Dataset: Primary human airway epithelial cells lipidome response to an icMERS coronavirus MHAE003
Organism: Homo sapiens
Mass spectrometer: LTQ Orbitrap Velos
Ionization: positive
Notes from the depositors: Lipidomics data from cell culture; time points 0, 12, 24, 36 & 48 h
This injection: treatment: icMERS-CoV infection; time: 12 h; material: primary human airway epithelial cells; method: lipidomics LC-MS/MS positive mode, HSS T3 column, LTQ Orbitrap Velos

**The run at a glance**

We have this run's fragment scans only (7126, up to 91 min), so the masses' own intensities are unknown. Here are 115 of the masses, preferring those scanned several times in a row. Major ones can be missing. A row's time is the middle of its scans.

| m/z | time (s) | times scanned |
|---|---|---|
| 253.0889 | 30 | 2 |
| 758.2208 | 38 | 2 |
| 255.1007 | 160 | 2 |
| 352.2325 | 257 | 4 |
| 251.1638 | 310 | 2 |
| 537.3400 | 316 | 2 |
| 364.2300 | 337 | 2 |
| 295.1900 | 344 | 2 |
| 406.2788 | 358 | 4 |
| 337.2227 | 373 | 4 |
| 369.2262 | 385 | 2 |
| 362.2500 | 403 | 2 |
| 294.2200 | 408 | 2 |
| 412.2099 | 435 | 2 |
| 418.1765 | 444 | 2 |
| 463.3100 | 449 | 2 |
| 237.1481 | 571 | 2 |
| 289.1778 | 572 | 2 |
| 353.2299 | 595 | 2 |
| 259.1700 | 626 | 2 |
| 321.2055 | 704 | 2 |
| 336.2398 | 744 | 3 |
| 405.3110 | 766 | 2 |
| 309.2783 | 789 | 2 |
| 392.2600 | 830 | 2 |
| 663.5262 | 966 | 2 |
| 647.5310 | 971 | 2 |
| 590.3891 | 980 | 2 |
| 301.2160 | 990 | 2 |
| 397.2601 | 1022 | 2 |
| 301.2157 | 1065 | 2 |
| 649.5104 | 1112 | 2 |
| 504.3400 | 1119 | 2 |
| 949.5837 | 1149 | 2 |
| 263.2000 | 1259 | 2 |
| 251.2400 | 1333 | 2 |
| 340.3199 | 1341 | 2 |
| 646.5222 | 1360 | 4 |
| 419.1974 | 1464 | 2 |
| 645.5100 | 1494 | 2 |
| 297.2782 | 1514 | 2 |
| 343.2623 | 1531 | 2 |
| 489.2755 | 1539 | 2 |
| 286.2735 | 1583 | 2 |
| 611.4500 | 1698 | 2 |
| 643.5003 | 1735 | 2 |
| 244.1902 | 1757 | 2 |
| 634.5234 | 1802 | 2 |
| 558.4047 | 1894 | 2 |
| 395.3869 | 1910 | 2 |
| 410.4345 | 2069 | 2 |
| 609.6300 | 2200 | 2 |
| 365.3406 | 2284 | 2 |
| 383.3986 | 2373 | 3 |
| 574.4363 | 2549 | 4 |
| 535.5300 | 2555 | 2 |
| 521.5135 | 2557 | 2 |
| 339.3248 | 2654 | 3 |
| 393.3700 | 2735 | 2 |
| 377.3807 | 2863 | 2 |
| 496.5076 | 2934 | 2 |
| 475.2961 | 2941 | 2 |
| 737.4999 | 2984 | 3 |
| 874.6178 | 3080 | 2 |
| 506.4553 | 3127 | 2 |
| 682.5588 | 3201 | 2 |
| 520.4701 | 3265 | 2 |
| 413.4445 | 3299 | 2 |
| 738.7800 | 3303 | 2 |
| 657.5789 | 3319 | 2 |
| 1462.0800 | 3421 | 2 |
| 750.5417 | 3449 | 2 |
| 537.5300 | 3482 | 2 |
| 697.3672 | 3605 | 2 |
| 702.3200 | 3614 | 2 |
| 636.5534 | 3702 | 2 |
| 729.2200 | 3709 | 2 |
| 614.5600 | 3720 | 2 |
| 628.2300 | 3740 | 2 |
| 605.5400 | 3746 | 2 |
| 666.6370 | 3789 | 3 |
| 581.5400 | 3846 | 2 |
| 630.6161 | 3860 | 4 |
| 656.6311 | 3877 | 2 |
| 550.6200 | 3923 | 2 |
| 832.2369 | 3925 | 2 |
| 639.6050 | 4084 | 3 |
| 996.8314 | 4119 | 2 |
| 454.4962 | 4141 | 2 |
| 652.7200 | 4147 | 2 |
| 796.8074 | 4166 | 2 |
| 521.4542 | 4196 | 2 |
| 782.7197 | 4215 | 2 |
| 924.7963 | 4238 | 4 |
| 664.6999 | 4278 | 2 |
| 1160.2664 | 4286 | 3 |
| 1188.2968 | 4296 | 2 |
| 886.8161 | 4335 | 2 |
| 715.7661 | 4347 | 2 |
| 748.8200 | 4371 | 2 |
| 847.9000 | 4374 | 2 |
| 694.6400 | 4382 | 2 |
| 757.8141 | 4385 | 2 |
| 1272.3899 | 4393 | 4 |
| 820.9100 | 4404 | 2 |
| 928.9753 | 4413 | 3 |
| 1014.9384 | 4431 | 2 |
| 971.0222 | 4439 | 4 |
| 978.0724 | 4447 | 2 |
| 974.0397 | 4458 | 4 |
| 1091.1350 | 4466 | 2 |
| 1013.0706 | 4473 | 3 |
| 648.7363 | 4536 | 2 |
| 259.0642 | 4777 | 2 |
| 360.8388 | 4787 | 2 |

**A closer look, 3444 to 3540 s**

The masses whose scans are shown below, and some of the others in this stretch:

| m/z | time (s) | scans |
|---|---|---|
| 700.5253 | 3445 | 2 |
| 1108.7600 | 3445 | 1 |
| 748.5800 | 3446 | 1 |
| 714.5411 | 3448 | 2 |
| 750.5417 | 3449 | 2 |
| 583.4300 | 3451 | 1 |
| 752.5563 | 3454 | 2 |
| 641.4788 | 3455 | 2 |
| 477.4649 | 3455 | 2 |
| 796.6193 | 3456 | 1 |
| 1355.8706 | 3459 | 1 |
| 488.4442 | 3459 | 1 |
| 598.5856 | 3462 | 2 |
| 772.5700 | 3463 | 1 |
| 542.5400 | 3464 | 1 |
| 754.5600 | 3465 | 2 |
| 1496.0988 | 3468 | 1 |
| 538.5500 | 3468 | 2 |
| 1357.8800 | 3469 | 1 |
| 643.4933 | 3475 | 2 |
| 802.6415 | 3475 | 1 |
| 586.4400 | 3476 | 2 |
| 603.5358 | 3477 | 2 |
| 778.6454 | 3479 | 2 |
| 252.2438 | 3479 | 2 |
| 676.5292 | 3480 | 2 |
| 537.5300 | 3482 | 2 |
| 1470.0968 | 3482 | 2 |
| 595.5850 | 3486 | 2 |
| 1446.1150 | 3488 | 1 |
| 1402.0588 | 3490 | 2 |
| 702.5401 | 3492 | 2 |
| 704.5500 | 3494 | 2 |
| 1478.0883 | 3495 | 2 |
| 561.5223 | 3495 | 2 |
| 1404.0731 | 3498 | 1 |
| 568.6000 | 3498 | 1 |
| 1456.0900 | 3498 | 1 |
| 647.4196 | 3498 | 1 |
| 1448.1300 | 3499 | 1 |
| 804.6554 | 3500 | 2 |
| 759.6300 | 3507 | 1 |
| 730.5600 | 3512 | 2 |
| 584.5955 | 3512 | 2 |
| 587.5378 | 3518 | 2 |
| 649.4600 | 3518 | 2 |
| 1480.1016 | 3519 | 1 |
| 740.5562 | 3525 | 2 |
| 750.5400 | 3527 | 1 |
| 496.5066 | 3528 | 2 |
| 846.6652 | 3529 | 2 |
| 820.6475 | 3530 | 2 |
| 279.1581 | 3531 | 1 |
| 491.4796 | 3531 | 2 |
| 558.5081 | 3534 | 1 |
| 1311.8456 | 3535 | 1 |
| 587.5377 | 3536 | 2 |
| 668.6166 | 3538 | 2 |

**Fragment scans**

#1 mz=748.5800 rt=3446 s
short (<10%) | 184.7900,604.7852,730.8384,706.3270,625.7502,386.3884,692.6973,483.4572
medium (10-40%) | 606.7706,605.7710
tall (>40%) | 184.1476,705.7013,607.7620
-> Best ion formula, uncertain: C41H83NO8P+. A better scan would help confirm this. Much of the strong signal is not assigned to this ion.

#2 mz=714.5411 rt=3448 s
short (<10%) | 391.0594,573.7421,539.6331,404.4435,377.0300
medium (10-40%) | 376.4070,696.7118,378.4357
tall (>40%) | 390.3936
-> Ion formula C40H77NO7P+; adduct and structure open. A better scan would help confirm this. Much of the strong signal is not assigned to this ion.

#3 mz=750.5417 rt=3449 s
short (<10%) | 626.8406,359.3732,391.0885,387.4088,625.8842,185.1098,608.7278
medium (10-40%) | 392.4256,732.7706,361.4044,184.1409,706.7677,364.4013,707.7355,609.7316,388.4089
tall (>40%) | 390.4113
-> A weak lead: PE 38:4, C43H78NO8P, [M+H-H2O]+.

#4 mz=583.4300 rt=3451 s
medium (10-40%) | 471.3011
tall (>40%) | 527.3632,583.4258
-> Best ion formula, uncertain: C37H60O3P+. A better scan would help confirm this. (p = 0.66).
Candidates for C37H59O3P [M+H]+, with the chance of each:
CCCCC(CC)COP1Oc2c(cc(C(C)(C)C)cc2C(C)(C)C)Cc2cc(C(C)(C)C)cc(C(C)(C)C)c2O1 (0.12)
CCCCCCCCOP1Oc2c(cc(C(C)(C)C)cc2C(C)(C)C)Cc2cc(C(C)(C)C)cc(C(C)(C)C)c2O1 (0.07)
none of these (0.81)

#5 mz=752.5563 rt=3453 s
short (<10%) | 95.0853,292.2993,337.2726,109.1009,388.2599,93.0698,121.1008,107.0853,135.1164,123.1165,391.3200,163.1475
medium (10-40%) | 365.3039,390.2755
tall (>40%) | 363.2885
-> Ion formula C43H79NO7P+; adduct and structure open. (p = 0.99) Class: Glycerophospholipids.

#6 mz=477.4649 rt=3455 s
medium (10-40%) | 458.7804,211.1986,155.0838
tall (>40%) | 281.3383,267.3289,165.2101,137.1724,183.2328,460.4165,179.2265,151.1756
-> Ion formula C32H61O2+; adduct and structure open. A better scan would help confirm this. Much of the strong signal is not assigned to this ion.

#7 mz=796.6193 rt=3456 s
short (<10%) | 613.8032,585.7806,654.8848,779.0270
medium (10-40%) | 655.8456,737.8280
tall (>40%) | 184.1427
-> Best ion formula, uncertain: C46H87NO7P+. Much of the strong signal is not assigned to this ion.

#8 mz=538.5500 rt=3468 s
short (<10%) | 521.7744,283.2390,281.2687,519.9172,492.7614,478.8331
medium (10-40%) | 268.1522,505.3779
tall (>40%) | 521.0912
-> Ion formula C35H72NO2+; adduct and structure open. A better scan would help confirm this.

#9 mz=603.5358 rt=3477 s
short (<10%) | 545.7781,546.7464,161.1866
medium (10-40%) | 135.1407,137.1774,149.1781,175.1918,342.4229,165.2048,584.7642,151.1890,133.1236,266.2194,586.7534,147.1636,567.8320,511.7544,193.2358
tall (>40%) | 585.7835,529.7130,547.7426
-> Ion formula C39H71O4+; adduct and structure open. A better scan would help confirm this.

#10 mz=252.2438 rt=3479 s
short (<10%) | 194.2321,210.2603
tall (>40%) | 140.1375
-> Ion formula C15H30N3+; adduct and structure open. A better scan would help confirm this. Much of the strong signal is not assigned to this ion.

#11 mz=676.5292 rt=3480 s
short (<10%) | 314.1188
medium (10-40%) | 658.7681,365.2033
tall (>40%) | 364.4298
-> Ion formula C37H75NO7P+; adduct and structure open. A better scan would help confirm this. Much of the strong signal is not assigned to this ion.

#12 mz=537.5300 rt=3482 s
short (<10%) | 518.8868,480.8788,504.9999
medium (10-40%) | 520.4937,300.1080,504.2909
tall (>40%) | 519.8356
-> Ion formula C34H69N2O2+; adduct and structure open. A better scan would help confirm this. Much of the strong signal is not assigned to this ion.

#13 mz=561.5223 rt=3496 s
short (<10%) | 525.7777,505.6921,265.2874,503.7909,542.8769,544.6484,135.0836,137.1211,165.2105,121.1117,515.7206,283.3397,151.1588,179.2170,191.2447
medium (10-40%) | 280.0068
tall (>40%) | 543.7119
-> Best ion formula, uncertain: C37H69O3+. A better scan would help confirm this. Much of the strong signal is not assigned to this ion.

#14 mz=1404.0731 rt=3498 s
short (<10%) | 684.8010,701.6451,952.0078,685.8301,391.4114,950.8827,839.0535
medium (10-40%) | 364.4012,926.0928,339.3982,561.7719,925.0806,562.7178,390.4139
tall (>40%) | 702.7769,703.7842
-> Best ion formula, uncertain: C78H153N2O14P2+. This ion alone may not settle the call. Much of the strong signal is not assigned to this ion.

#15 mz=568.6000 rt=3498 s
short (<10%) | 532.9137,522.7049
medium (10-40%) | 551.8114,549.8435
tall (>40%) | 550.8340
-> Reads as inorganic or metal-containing ion. A better scan would help confirm this. (p = 0.78)

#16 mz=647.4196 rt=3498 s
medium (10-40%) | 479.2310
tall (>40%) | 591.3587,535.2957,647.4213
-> Mass differences fit C4H8 to 591.3587. Formula candidates: C30H63O14+ 0.34. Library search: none.

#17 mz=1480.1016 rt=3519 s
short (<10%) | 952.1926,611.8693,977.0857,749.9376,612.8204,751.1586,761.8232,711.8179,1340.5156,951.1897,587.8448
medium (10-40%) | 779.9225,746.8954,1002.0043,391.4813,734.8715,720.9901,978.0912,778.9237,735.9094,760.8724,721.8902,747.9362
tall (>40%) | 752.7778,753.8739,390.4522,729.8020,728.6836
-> Best ion formula, uncertain: C84H157N2O14P2+. This ion alone may not settle the call. Much of the strong signal is not assigned to this ion.

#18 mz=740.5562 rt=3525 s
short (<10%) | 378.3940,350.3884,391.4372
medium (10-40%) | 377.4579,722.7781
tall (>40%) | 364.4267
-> Best ion formula, uncertain: C42H79NO7P+. Much of the strong signal is not assigned to this ion.

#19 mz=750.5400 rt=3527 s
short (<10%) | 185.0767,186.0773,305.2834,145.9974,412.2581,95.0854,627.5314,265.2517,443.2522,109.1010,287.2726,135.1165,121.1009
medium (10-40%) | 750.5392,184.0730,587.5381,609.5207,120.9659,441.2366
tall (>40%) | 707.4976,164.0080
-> Mass differences fit C2H8NO4P to 609.5207. Best ion formula, uncertain: C41H78NNaO7P+. (p = 0.81) Class: Glycerophospholipids. A better scan would help confirm this.

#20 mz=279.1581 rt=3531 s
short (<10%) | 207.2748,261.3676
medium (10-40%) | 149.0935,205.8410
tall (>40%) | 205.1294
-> Ion formula C16H23O4+; adduct and structure open. A better scan would help confirm this. Much of the strong signal is not assigned to this ion.

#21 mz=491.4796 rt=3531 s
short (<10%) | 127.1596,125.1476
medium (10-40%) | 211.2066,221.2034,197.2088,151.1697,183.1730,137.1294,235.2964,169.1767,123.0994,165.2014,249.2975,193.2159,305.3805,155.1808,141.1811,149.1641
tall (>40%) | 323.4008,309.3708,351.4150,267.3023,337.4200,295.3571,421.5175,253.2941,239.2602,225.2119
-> Best ion formula, uncertain: C33H63O2+. A better scan would help confirm this. Much of the strong signal is not assigned to this ion.

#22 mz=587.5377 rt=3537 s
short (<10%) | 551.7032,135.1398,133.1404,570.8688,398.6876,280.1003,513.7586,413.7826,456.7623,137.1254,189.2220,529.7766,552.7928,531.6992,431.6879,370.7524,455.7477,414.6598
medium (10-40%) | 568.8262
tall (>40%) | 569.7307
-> Best ion formula, uncertain: C39H71O3+. A better scan would help confirm this. Much of the strong signal is not assigned to this ion.

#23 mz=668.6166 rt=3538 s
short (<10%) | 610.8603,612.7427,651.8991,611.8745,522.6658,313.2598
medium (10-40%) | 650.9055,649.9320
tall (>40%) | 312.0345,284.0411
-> Ion formula C41H82NO5+; adduct and structure open. A better scan would help confirm this. Much of the strong signal is not assigned to this ion.

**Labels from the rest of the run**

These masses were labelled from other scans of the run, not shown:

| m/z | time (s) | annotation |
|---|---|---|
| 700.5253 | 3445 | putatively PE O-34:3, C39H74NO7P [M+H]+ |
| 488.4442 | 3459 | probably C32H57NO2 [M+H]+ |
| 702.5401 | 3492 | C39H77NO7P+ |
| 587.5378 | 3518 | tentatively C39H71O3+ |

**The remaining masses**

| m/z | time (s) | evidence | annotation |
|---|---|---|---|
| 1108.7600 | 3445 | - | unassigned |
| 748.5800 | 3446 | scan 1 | tentatively C41H83NO8P+ (the spectrum may be mixed) |
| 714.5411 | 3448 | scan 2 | probably C40H77NO7P+ (the spectrum may be mixed) |
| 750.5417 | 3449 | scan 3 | tentatively PE 38:4, C43H78NO8P [M+H-H2O]+ |
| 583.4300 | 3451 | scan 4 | tentatively C37H60O3P+ |
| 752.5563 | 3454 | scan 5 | C43H79NO7P+ |
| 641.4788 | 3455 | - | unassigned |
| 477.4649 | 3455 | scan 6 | probably C32H61O2+ (the spectrum may be mixed) |
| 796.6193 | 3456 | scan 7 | tentatively C46H87NO7P+ (the spectrum may be mixed) |
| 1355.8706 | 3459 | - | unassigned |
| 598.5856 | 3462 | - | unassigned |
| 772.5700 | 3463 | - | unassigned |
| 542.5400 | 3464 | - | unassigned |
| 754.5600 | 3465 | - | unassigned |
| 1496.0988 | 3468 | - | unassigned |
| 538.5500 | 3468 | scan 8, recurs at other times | probably C35H72NO2+ (perhaps background, or a peak's tail) |
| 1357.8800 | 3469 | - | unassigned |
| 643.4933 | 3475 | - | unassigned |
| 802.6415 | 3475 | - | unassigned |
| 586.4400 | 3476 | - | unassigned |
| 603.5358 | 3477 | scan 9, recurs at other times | probably C39H71O4+ (perhaps background, or a peak's tail) |
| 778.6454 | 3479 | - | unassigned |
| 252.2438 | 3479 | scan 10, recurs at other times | probably C15H30N3+ (the spectrum may be mixed) (perhaps background, or a peak's tail) |
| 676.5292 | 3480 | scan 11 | probably C37H75NO7P+ (the spectrum may be mixed) |
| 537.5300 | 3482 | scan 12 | probably C34H69N2O2+ (the spectrum may be mixed) |
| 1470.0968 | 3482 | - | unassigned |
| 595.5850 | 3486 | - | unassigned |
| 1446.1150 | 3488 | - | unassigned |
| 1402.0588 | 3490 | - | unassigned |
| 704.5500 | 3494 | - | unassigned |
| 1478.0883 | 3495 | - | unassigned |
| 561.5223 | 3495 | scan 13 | tentatively C37H69O3+ (the spectrum may be mixed) |
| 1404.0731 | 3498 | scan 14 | tentatively C78H153N2O14P2+ (the spectrum may be mixed) |
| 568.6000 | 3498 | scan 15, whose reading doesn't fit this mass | unassigned |
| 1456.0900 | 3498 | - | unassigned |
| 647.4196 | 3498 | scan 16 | unassigned |
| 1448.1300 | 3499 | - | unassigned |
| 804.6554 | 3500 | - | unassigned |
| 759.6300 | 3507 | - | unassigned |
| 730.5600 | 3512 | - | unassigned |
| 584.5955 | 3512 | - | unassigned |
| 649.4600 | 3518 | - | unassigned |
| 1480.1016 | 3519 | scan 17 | tentatively C84H157N2O14P2+ (the spectrum may be mixed) |
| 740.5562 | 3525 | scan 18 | tentatively C42H79NO7P+ (the spectrum may be mixed) |
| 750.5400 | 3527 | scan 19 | tentatively C41H78NNaO7P+ |
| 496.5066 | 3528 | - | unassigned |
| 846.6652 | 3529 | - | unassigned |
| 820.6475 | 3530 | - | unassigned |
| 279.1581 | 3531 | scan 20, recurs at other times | probably C16H23O4+ (the spectrum may be mixed) (perhaps background, or a peak's tail) |
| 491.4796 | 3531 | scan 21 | tentatively C33H63O2+ (the spectrum may be mixed) |
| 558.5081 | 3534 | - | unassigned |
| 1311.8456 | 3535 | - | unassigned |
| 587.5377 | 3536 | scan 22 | tentatively C39H71O3+ (the spectrum may be mixed) |
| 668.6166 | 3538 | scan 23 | probably C41H82NO5+ (the spectrum may be mixed) |